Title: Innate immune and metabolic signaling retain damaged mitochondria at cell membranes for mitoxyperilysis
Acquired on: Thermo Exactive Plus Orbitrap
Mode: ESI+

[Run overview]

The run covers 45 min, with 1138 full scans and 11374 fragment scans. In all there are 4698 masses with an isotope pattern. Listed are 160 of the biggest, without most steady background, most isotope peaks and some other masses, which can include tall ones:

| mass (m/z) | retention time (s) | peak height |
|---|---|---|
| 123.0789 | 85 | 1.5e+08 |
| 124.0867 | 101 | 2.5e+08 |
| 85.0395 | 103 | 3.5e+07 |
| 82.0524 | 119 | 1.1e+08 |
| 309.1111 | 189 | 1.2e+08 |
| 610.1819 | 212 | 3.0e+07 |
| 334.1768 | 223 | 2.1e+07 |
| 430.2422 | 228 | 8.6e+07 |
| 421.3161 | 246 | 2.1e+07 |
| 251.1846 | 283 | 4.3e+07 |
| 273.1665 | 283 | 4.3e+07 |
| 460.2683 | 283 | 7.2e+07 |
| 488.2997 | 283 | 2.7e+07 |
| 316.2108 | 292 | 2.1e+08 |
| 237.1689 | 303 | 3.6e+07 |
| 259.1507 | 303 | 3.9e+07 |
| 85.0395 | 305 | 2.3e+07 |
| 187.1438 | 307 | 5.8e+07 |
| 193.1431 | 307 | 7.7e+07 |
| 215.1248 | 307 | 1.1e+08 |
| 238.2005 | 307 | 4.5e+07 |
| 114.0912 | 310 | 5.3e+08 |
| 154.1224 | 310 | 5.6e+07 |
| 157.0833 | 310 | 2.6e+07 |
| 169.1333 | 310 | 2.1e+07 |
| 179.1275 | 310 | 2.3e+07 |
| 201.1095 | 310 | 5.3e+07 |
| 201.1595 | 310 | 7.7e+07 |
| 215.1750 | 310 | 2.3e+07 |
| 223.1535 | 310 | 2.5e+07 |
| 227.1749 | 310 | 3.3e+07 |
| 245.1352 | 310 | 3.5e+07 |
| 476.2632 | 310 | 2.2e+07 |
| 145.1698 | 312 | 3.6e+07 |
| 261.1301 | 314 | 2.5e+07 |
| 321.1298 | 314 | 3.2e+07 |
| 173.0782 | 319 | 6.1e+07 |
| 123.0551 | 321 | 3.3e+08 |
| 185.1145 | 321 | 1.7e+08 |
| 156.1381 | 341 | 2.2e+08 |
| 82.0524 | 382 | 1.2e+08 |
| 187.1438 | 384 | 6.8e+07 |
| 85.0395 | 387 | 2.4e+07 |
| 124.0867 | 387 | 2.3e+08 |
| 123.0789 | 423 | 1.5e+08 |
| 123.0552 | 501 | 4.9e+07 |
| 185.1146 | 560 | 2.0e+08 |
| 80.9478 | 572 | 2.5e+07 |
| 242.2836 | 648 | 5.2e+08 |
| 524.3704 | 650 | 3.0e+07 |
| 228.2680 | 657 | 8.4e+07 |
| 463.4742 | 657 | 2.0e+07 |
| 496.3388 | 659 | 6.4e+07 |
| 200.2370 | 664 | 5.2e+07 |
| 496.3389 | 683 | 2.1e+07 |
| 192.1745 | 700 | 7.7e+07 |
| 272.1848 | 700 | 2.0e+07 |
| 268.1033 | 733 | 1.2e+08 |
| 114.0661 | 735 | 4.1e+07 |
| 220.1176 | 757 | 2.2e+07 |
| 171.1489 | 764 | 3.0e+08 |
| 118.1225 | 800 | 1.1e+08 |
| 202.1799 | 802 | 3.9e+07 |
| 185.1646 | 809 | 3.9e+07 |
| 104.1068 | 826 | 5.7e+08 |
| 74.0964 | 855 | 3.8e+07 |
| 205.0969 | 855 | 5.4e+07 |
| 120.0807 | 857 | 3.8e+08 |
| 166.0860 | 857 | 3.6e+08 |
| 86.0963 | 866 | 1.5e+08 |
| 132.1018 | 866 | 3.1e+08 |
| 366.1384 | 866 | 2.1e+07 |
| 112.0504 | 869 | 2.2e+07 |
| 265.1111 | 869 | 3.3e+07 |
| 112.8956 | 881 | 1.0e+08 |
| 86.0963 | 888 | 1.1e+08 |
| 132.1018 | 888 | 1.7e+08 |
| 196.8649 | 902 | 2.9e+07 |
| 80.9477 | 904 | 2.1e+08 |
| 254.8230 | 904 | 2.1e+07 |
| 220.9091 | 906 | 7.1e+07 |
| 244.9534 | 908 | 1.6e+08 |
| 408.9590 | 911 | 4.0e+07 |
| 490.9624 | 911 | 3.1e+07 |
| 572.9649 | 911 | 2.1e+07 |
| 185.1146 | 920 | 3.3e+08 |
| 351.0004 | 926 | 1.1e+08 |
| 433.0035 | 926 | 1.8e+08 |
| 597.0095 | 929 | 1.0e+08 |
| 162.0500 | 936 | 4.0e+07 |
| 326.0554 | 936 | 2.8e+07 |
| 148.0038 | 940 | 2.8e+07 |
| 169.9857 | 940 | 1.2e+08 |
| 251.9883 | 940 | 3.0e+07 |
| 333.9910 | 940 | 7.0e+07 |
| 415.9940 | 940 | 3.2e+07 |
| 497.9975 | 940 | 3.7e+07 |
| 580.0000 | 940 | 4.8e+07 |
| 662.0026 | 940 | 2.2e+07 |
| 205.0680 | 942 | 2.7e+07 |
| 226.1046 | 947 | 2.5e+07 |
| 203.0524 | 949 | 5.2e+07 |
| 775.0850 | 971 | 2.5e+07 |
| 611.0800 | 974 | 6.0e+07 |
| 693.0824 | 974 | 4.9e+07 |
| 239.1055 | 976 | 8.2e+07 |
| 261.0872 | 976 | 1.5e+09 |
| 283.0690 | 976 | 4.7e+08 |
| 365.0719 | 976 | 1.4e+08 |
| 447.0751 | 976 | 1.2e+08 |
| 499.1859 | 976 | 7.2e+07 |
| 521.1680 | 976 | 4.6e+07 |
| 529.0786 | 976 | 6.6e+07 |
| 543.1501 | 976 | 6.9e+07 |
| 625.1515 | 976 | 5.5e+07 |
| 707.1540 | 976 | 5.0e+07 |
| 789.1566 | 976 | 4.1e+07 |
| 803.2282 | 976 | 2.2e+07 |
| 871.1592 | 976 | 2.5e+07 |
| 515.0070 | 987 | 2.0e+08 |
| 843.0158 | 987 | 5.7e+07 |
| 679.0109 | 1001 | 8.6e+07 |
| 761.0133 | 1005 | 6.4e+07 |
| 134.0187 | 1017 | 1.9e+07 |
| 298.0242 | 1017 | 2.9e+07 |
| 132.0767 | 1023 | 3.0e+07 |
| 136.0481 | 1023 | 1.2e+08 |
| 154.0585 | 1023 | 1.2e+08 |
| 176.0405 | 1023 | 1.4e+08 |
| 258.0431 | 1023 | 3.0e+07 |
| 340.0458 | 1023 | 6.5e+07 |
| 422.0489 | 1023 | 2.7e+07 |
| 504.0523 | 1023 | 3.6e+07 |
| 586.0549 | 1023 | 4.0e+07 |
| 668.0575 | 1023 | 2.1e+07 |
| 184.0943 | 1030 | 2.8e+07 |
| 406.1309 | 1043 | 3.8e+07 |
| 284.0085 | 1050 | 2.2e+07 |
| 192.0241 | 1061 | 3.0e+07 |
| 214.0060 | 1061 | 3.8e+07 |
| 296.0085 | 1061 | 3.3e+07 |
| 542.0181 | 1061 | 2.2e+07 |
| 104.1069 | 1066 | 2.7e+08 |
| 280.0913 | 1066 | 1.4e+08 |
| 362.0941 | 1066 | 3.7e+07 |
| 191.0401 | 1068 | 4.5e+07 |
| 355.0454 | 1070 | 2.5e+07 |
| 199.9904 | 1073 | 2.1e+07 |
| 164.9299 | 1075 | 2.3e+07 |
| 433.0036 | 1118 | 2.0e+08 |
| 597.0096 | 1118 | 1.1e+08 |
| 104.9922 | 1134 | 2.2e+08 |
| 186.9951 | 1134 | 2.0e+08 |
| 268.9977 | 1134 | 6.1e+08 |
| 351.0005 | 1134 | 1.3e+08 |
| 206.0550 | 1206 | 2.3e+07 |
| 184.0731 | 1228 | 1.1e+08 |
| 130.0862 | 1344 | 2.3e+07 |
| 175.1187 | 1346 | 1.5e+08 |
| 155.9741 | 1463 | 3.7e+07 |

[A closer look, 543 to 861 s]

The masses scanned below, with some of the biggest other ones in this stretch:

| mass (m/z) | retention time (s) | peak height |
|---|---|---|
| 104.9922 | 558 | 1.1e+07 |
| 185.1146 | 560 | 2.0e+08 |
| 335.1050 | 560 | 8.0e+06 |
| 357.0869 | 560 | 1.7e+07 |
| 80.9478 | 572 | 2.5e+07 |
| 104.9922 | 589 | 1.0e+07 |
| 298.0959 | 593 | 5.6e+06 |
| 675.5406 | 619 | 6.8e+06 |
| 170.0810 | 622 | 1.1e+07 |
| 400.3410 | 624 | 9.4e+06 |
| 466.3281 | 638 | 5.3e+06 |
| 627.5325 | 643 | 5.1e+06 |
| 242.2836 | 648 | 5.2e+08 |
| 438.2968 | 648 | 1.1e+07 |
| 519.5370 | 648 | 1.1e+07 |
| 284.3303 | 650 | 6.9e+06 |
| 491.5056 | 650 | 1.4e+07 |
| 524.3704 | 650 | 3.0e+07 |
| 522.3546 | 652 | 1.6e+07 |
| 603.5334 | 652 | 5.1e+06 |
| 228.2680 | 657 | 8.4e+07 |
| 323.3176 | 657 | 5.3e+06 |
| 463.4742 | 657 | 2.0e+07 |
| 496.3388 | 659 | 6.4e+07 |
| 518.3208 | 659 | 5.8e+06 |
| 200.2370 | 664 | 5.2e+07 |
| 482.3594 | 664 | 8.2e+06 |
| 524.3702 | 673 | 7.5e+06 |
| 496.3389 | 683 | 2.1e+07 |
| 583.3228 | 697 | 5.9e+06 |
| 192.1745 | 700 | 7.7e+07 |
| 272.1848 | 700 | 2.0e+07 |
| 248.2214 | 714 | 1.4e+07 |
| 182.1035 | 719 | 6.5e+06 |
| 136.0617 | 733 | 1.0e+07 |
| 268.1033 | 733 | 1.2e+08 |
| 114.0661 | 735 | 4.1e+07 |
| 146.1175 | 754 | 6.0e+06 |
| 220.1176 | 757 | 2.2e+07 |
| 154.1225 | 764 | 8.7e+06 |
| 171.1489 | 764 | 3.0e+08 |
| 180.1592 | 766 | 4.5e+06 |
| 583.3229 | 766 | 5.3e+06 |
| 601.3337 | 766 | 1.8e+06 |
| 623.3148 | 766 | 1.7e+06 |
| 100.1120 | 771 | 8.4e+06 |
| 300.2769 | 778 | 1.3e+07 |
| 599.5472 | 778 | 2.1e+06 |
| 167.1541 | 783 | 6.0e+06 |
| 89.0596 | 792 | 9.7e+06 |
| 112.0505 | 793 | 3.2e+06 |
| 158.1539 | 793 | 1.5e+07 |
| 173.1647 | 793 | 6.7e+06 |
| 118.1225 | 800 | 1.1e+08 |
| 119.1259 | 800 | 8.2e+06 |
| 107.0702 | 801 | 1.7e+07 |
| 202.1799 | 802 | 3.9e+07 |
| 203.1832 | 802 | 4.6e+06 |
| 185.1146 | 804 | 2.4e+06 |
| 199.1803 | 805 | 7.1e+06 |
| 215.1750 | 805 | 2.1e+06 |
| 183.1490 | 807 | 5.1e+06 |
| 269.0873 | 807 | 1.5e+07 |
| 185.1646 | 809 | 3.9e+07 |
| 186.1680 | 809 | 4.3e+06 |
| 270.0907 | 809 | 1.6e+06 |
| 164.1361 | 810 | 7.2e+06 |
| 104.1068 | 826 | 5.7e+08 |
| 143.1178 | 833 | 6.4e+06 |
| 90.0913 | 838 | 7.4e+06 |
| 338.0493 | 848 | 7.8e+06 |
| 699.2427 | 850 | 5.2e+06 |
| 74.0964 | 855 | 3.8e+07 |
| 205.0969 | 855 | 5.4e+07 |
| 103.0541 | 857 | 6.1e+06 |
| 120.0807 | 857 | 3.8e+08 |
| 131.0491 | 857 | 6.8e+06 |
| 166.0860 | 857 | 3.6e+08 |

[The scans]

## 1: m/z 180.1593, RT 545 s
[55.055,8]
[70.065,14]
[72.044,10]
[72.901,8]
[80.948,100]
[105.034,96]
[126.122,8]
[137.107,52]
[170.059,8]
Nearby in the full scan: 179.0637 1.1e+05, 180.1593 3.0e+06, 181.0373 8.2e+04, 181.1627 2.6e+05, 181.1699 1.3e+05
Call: Formula: undetermined. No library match.

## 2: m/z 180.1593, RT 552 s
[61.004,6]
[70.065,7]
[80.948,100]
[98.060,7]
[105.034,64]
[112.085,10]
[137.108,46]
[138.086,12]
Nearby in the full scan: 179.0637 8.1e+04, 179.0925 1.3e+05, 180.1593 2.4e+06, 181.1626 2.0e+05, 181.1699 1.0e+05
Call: Formula: undetermined. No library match.

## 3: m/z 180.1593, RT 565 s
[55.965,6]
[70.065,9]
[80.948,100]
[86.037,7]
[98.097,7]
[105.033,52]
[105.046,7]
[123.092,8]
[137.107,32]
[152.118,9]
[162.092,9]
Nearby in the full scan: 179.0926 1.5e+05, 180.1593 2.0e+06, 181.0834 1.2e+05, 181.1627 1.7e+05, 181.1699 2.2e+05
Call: Formula: undetermined. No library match.

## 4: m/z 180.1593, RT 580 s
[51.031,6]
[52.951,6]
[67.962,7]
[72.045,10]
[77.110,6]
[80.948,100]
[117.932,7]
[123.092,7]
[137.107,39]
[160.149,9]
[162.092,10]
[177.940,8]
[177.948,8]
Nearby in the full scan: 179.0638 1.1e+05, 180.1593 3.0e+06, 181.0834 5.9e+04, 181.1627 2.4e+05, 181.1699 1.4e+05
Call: Formula: undetermined. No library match.

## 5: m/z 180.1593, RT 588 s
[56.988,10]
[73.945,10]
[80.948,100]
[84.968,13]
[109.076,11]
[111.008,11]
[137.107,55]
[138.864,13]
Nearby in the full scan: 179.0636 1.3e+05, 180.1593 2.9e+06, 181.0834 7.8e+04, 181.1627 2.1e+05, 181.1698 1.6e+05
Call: Formula: undetermined. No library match.

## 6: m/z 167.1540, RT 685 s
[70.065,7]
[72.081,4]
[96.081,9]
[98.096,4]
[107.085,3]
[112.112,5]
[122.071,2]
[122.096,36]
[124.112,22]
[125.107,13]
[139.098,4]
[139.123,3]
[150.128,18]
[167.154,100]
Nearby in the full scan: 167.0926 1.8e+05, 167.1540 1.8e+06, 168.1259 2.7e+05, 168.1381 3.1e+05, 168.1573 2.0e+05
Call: Ion formula C10H19N2+; adduct and structure open.
Assigned peaks:
167.154 = precursor
150.128 = C10H16N+
139.123 = C8H15N2+
125.107 = C7H13N2+
124.112 = C8H14N+
122.096 = C8H12N+
112.112 = C7H14N+
107.085 = C8H11+
98.096 = C6H12N+
96.081 = C6H10N+
72.081 = C4H10N+
70.065 = C4H8N+

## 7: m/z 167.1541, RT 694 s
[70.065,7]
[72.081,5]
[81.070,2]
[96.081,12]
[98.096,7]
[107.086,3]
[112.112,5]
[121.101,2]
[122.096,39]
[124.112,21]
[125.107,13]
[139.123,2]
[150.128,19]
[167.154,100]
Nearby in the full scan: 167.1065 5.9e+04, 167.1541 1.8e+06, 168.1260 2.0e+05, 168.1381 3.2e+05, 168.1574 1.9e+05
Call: Ion formula C10H19N2+; adduct and structure open. Class: Organonitrogen compounds.
Assigned peaks:
167.154 = precursor
150.128 = C10H16N+
139.123 = C8H15N2+
125.107 = C7H13N2+
124.112 = C8H14N+
122.096 = C8H12N+
121.101 = C9H13+
112.112 = C7H14N+
107.086 = C8H11+
98.096 = C6H12N+
96.081 = C6H10N+
81.070 = C6H9+
72.081 = C4H10N+
70.065 = C4H8N+

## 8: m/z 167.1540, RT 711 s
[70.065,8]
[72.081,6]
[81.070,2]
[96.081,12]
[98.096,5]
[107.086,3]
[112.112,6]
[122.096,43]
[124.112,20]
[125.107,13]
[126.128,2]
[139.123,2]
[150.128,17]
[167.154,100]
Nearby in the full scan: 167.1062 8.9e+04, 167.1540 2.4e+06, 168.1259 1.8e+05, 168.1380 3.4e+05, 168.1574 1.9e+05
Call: Ion formula C10H19N2+; adduct and structure open.
Assigned peaks:
167.154 = precursor
150.128 = C10H16N+
139.123 = C8H15N2+
126.128 = C8H16N+
125.107 = C7H13N2+
124.112 = C8H14N+
122.096 = C8H12N+
112.112 = C7H14N+
107.086 = C8H11+
98.096 = C6H12N+
96.081 = C6H10N+
81.070 = C6H9+
72.081 = C4H10N+
70.065 = C4H8N+

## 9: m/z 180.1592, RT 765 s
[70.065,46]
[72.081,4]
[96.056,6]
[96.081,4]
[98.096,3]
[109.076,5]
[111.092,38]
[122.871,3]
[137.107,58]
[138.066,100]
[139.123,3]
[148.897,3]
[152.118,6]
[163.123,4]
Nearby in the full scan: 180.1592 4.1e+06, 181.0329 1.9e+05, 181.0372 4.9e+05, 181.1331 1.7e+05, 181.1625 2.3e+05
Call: Formula: undetermined. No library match.

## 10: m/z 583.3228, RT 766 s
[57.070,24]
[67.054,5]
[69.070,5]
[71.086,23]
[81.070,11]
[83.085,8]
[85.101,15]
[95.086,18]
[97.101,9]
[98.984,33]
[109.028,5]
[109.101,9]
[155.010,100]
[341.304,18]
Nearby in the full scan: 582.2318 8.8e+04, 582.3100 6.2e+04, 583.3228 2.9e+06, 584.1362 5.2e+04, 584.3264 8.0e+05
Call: Probably LPI 18:0, C27H53O12P, as [M+H-H2O]+.
Assigned peaks:
341.304 = C21H41O3+
155.010 = C3H8O5P+
109.101 = C8H13+
109.028 = C6H5O2+
98.984 = H4O4P+
97.101 = C7H13+
95.086 = C7H11+
85.101 = C6H13+
83.085 = C6H11+
81.070 = C6H9+
71.086 = C5H11+
69.070 = C5H9+
67.054 = C5H7+
57.070 = C4H9+

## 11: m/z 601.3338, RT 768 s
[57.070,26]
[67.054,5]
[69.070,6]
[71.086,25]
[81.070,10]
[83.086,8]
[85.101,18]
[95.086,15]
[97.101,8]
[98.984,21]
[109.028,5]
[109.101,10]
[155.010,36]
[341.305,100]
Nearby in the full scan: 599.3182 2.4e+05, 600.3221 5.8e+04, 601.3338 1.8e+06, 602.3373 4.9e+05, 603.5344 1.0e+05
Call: Elutes with scan 10, and the two masses fit one molecule, C27H53O12P, as [M+H-H2O]+ there and [M+H]+ here. Probably LPI 18:0, C27H53O12P, as [M+H]+.
Assigned peaks:
341.305 = C21H41O3+
155.010 = C3H8O5P+
109.101 = C8H13+
109.028 = C6H5O2+
98.984 = H4O4P+
97.101 = C7H13+
95.086 = C7H11+
85.101 = C6H13+
83.086 = C6H11+
81.070 = C6H9+
71.086 = C5H11+
69.070 = C5H9+
67.054 = C5H7+
57.070 = C4H9+

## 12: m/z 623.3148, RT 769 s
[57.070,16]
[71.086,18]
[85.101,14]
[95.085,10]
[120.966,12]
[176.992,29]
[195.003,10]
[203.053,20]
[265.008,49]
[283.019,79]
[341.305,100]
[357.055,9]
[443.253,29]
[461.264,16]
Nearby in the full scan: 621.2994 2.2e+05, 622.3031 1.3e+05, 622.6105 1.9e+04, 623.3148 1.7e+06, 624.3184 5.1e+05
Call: Probably LPI 18:0, C27H53O12P, as [M+Na]+.
Assigned peaks:
461.264 = C21H43NaO7P+
443.253 = C21H41NaO6P+
357.055 = C9H19NaO11P+
341.305 = C21H41O3+
283.019 = C6H13NaO9P+
265.008 = C6H11NaO8P+
203.053 = C6H12NaO6+
195.003 = C3H9NaO6P+
176.992 = C3H7NaO5P+
95.085 = C7H11+
85.101 = C6H13+
71.086 = C5H11+
57.070 = C4H9+

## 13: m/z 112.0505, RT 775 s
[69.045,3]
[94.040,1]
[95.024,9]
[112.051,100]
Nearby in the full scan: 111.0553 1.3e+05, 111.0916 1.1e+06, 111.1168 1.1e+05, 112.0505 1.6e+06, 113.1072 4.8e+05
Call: Tentatively Cytosine, N=c1ccnc(O)[nH]1 (C4H5N3O, [M+H]+). Class: Diazines.
Assigned peaks:
112.051 = precursor
95.024 = C4H3N2O+
94.040 = C4H4N3+
69.045 = C3H5N2+
Possible structures for C4H5N3O [M+H]+ (probability):
Cytosine, N=c1ccnc(O)[nH]1, p=0.60
something else, p=0.40

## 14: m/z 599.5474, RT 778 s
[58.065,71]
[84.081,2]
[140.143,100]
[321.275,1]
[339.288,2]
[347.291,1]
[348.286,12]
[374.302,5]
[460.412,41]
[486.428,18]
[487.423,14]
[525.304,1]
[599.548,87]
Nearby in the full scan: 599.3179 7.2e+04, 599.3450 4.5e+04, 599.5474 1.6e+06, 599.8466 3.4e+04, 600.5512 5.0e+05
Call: Ion formula probably C35H67N8+.
Assigned peaks:
599.548 = precursor
487.423 = C27H51N8+
486.428 = C28H52N7+
460.412 = C26H50N7+
374.302 = C20H36N7+
348.286 = C18H34N7+
140.143 = C9H18N+
58.065 = C3H8N+
Possible structures for C35H66N8 [M+H]+ (probability):
CC(C)(C)CC(C)(C)Nc1nc2nc(n1)N(C1CC(C)(C)NC(C)(C)C1)CCCCCCN2C1CC(C)(C)NC(C)(C)C1, p=0.16
Cc1nc(NC2CCCCC2)nc(N(CCCCCCN(C)C2CC(C)(C)NC(C)(C)C2)C2CC(C)(C)NC(C)(C)C2)n1, p=0.10
something else, p=0.74

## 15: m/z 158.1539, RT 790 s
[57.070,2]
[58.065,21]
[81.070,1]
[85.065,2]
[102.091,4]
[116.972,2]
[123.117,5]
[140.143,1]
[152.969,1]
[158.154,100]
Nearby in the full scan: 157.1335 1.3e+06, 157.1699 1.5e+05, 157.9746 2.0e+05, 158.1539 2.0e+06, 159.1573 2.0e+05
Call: Likely 2,2,6,6-Tetramethyl-4-piperidinol, CC1(C)CC(O)CC(C)(C)N1 (C9H19NO, [M+H]+).
Assigned peaks:
158.154 = precursor
123.117 = C9H15+
102.091 = C5H12NO+
85.065 = C5H9O+
58.065 = C3H8N+
57.070 = C4H9+
Possible structures for C9H19NO [M+H]+ (probability):
2,2,6,6-Tetramethyl-4-piperidinol, CC1(C)CC(O)CC(C)(C)N1, p=0.77
something else, p=0.23

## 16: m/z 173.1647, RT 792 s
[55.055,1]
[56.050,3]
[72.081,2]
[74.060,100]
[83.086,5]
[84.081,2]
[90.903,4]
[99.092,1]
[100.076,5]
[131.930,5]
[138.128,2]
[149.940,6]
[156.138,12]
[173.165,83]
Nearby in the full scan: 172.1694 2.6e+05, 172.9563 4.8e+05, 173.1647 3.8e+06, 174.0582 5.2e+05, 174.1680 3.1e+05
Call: Tentatively 1-hydroxy-2,2,6,6-tetramethylpiperidin-4-amine, CC1(C)CC(N)CC(C)(C)N1O (C9H20N2O, [M+H]+). Class: Piperidines.
Assigned peaks:
173.165 = precursor
156.138 = C9H18NO+
100.076 = C5H10NO+
83.086 = C6H11+
74.060 = C3H8NO+
Possible structures for C9H20N2O [M+H]+ (probability):
1-hydroxy-2,2,6,6-tetramethylpiperidin-4-amine, CC1(C)CC(N)CC(C)(C)N1O, p=0.53
something else, p=0.47

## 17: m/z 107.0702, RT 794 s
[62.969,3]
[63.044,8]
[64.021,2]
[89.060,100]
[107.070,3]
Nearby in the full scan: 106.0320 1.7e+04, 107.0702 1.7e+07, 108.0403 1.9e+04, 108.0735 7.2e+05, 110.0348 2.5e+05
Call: Ion C4H11O3+, likely [M+H]+ of C4H10O3; structure open.
Assigned peaks:
107.070 = precursor
89.060 = C4H9O2+
63.044 = C2H7O2+
Possible structures for C4H10O3 [M+H]+ (probability):
Diethylene glycol, OCCOCCO, p=0.41
1,2,4-Butanetriol, OCCC(O)CO, p=0.16
3-methoxypropane-1,2-diol, COCC(O)CO, p=0.07
something else, p=0.36

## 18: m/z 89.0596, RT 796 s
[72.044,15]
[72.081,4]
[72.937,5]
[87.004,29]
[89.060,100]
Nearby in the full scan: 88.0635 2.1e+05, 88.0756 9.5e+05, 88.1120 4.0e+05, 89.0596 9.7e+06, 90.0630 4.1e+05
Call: Ion formula probably C4H9O2+. This ion alone may not settle the call.

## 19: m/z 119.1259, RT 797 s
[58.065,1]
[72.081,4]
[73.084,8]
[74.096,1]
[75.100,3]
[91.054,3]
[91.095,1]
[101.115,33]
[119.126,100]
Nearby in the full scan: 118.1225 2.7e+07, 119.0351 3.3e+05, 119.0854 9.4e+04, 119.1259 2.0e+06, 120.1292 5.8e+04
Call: Mass differences fit H2O to 101.115, C2H6O to 73.084. Formula: undetermined. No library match.

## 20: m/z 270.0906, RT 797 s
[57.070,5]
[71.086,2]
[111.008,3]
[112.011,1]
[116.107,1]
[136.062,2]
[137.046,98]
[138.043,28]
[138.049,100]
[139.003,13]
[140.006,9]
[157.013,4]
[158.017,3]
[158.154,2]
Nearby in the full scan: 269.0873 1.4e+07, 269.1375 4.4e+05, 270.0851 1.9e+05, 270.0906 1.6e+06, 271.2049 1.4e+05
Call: Ion formula C10H13N4O5+; adduct and structure open. The selected precursor is its M+1 isotope peak.

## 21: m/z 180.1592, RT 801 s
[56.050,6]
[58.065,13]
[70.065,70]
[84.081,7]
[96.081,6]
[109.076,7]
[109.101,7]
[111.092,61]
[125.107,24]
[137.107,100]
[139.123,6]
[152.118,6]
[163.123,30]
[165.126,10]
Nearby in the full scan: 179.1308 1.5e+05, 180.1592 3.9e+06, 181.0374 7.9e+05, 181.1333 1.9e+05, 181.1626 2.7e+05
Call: Formula: undetermined. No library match.

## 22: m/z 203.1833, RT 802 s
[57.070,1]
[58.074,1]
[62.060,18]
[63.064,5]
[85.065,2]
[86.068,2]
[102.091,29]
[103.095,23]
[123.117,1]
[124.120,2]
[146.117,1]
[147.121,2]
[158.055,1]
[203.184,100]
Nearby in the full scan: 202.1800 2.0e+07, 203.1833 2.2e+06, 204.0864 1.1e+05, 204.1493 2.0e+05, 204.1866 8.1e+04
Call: Ion formula C11H24NO2+; adduct and structure open. Class: Piperidines. The selected precursor is its M+1 isotope peak.

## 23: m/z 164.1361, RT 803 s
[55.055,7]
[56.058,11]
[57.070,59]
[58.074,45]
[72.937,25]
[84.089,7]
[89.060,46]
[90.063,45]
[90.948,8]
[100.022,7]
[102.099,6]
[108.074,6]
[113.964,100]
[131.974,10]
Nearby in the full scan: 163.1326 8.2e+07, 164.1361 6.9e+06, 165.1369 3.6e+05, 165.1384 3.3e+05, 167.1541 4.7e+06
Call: Formula: undetermined. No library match.

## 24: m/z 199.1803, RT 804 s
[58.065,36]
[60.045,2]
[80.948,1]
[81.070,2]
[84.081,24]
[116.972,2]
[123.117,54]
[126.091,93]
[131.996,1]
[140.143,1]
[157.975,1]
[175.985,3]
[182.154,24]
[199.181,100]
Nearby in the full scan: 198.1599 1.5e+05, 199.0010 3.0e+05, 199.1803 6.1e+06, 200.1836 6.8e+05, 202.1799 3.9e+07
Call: Likely N-(2,2,6,6-tetramethylpiperidin-4-yl)acetamide, CC(=O)NC1CC(C)(C)NC(C)(C)C1 (C11H22N2O, [M+H]+). Class: Piperidines.
Assigned peaks:
199.181 = precursor
182.154 = C11H20NO+
126.091 = C7H12NO+
123.117 = C9H15+
84.081 = C5H10N+ tetrahydropyridinium (piperidine type)
58.065 = C3H8N+
Possible structures for C11H22N2O [M+H]+ (probability):
N-(2,2,6,6-tetramethylpiperidin-4-yl)acetamide, CC(=O)NC1CC(C)(C)NC(C)(C)C1, p=0.75
something else, p=0.25

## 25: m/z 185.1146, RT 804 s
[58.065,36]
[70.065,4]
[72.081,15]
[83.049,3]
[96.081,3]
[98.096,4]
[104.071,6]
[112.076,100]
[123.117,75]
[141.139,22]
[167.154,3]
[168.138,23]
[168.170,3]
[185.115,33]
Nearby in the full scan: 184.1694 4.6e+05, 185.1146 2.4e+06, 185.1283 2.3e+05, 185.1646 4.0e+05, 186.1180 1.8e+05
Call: Small ions: 112.076 C6H10NO+. Formula: undetermined. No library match.

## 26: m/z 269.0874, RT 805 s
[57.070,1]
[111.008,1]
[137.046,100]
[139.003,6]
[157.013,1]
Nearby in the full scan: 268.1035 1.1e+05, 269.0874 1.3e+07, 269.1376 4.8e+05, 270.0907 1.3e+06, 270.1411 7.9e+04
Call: Likely Inosine, O=c1nc[nH]c2c1ncn2C1OC(CO)C(O)C1O (C10H12N4O5, [M+H]+). Class: Purine nucleosides.
Assigned peaks:
137.046 = C5H5N4O+ from *n1cnc2c(=O)nc[nH]c21
Possible structures for C10H12N4O5 [M+H]+ (probability):
Inosine, O=c1nc[nH]c2c1ncn2C1OC(CO)C(O)C1O, p=0.74
Allopurinol riboside, OCC1OC(n2ncc3c(O)ncnc32)C(O)C1O, p=0.08
something else, p=0.18

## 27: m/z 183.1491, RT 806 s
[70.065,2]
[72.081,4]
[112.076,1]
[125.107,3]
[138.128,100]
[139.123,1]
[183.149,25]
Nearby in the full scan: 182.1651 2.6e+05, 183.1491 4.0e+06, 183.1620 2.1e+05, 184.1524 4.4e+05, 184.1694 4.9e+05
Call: Ion formula probably C10H19N2O+. This ion alone may not settle the call.
Assigned peaks:
183.149 = precursor
138.128 = C9H16N+
72.081 = C4H10N+

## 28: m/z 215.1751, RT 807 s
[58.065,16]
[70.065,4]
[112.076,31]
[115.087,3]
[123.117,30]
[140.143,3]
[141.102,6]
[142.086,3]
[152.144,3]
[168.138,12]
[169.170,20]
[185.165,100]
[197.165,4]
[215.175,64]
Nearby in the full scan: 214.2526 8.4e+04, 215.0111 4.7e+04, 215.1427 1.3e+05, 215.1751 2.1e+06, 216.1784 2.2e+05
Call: Ion C11H23N2O2+, likely [M+H]+ of C11H22N2O2; structure open.
Assigned peaks:
215.175 = precursor
185.165 = C10H21N2O+
169.170 = C10H21N2+
168.138 = C10H18NO+
141.102 = C7H13N2O+
123.117 = C9H15+
112.076 = C6H10NO+
70.065 = C4H8N+
58.065 = C3H8N+
Possible structures for C11H22N2O2 [M+H]+ (probability):
CC1(C)CC(NC=O)CC(C)(C)N1CO (in silico), p=0.14
N-(1-methoxy-2,2,6,6-tetramethylpiperidin-4-yl)formamide, CON1C(C)(C)CC(NC=O)CC1(C)C, p=0.03
something else, p=0.83

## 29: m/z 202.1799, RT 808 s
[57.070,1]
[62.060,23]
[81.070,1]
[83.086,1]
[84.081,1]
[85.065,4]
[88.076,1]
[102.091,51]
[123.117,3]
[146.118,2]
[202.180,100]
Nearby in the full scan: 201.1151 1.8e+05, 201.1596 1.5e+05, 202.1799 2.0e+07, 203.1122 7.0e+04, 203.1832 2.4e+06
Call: 4-Hydroxy-1-(2-hydroxyethyl)-2,2,6,6-tetramethylpiperidine, C11H23NO2, [M+H]+, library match (level 2). SMILES CC1(C)CC(O)CC(C)(C)N1CCO.
Assigned peaks:
202.180 = precursor
146.118 = C7H16NO2+
123.117 = C9H15+
102.091 = C5H12NO+
88.076 = C4H10NO+
85.065 = C5H9O+
84.081 = C5H10N+ tetrahydropyridinium (piperidine type)
83.086 = C6H11+
81.070 = C6H9+
62.060 = C2H8NO+

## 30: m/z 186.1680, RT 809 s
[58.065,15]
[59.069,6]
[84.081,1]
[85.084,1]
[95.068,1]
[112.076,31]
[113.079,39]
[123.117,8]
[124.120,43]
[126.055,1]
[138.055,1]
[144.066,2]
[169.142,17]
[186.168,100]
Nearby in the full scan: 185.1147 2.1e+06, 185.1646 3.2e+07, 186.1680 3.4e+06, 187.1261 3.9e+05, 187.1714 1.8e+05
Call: Ion formula C10H21N2O+; adduct and structure open. The selected precursor is its M+1 isotope peak.

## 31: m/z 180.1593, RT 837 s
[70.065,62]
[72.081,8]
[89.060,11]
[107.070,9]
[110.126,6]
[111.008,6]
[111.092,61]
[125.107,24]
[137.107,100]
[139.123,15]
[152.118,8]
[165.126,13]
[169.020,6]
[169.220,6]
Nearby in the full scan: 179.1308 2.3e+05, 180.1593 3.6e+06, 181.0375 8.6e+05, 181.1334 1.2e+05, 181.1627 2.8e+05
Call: Small ions: 107.070 C4H11O3+. Formula: undetermined. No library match.

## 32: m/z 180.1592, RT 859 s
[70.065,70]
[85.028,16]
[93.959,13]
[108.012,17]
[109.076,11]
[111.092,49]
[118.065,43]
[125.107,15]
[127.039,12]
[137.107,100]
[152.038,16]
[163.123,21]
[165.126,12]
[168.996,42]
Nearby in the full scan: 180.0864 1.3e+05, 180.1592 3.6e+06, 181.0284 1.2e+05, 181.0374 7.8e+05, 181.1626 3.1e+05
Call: Formula: undetermined. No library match.

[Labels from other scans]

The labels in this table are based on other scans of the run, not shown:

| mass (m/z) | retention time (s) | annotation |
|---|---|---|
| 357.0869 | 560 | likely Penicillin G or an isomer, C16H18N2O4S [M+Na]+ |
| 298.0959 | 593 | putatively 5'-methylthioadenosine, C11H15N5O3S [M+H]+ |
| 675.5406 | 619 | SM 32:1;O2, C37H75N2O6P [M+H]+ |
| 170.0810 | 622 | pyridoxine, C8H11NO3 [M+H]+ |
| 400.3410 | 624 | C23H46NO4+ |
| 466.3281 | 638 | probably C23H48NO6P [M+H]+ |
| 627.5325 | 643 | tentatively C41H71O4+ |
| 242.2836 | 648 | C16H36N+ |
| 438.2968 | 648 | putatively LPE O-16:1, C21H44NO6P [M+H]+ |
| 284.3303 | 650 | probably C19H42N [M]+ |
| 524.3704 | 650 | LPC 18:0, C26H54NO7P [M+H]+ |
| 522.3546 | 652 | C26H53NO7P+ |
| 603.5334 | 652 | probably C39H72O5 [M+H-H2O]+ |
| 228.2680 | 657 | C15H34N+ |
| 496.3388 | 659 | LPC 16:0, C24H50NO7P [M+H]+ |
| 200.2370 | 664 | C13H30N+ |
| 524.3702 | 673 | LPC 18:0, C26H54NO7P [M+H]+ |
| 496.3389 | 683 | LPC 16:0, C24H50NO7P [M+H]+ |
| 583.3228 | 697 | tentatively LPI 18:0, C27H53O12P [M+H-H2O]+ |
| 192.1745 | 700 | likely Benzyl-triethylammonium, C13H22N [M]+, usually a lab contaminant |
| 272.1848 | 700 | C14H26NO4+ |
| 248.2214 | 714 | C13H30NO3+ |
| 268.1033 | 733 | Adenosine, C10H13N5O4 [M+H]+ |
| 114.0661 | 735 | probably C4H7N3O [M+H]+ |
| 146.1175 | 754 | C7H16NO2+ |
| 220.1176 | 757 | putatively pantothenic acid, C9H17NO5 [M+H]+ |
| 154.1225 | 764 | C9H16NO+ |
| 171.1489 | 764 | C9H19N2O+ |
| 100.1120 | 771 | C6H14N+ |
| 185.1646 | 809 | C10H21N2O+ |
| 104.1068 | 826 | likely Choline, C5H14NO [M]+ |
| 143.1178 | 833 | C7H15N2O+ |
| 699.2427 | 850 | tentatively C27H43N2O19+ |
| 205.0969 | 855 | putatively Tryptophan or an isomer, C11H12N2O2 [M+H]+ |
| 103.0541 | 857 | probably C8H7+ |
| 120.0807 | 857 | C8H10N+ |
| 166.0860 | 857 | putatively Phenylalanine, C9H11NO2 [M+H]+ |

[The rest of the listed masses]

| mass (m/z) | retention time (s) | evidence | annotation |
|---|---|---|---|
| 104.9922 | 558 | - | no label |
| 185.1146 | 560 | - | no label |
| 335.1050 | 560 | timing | probably [M+H]+ of the molecule that gives 357.0869 (likely Penicillin G or an isomer) |
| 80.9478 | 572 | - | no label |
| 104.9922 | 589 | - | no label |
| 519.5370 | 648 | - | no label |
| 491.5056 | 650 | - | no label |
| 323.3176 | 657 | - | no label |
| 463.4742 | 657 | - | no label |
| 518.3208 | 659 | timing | probably [M+Na]+ of the molecule that gives 496.3388 (LPC 16:0) |
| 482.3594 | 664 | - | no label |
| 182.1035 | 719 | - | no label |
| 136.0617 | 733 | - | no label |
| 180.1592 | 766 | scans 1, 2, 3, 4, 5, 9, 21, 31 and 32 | no label |
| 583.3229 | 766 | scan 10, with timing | probably [M+H-H2O]+ of the molecule that gives 601.3337 (likely LPI 18:0) |
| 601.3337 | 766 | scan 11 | likely LPI 18:0, C27H53O12P [M+H]+ |
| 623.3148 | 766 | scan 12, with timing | probably [M+Na]+ of the molecule that gives 601.3337 (likely LPI 18:0) |
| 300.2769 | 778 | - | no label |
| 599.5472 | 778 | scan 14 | tentatively C35H67N8+ |
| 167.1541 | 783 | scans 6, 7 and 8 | C10H19N2+ |
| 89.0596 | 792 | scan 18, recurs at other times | tentatively C4H9O2+ (perhaps background, or a peak's tail) |
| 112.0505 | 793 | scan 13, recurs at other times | tentatively Cytosine, C4H5N3O [M+H]+ (perhaps background, or a peak's tail) |
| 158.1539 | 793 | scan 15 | likely 2,2,6,6-Tetramethyl-4-piperidinol, C9H19NO [M+H]+, usually a lab contaminant |
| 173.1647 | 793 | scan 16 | tentatively 1-hydroxy-2,2,6,6-tetramethylpiperidin-4-amine, C9H20N2O [M+H]+ |
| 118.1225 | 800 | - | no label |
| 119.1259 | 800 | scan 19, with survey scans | probably an isotope peak of 118.1225 |
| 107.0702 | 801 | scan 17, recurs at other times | probably C4H10O3 [M+H]+ (perhaps background, or a peak's tail) |
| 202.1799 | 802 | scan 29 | putatively 4-Hydroxy-1-(2-hydroxyethyl)-2,2,6,6-tetramethylpiperidine, C11H23NO2 [M+H]+, usually a lab contaminant |
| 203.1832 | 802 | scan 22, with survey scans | probably an isotope peak of 202.1799 |
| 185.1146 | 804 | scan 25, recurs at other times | no label (perhaps background, or a peak's tail) |
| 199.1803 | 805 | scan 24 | likely N-(2,2,6,6-tetramethylpiperidin-4-yl)acetamide, C11H22N2O [M+H]+, usually a lab contaminant |
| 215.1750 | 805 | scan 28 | probably C11H22N2O2 [M+H]+ |
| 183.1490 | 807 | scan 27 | tentatively C10H19N2O+ |
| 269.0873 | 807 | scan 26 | likely Inosine, C10H12N4O5 [M+H]+ |
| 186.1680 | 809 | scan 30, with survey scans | probably an isotope peak of 185.1646 |
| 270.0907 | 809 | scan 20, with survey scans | probably an isotope peak of 269.0873 |
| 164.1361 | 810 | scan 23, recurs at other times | no label (perhaps background, or a peak's tail) |
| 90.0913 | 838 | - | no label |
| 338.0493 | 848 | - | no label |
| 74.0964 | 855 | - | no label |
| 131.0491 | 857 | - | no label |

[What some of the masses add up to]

- At 560 s, 2 masses probably come from one molecule, likely Penicillin G or an isomer (C16H18N2O4S): 357.0869 [M+Na]+ and 335.1050 [M+H]+.
- At 659 s, 2 masses probably come from one molecule, LPC 16:0 (C24H50NO7P): 496.3388 [M+H]+ and 518.3208 [M+Na]+.
- At 766 s, 3 masses probably come from one molecule, likely LPI 18:0 (C27H53O12P): 601.3337 [M+H]+, 623.3148 [M+Na]+ and 583.3229 [M+H-H2O]+.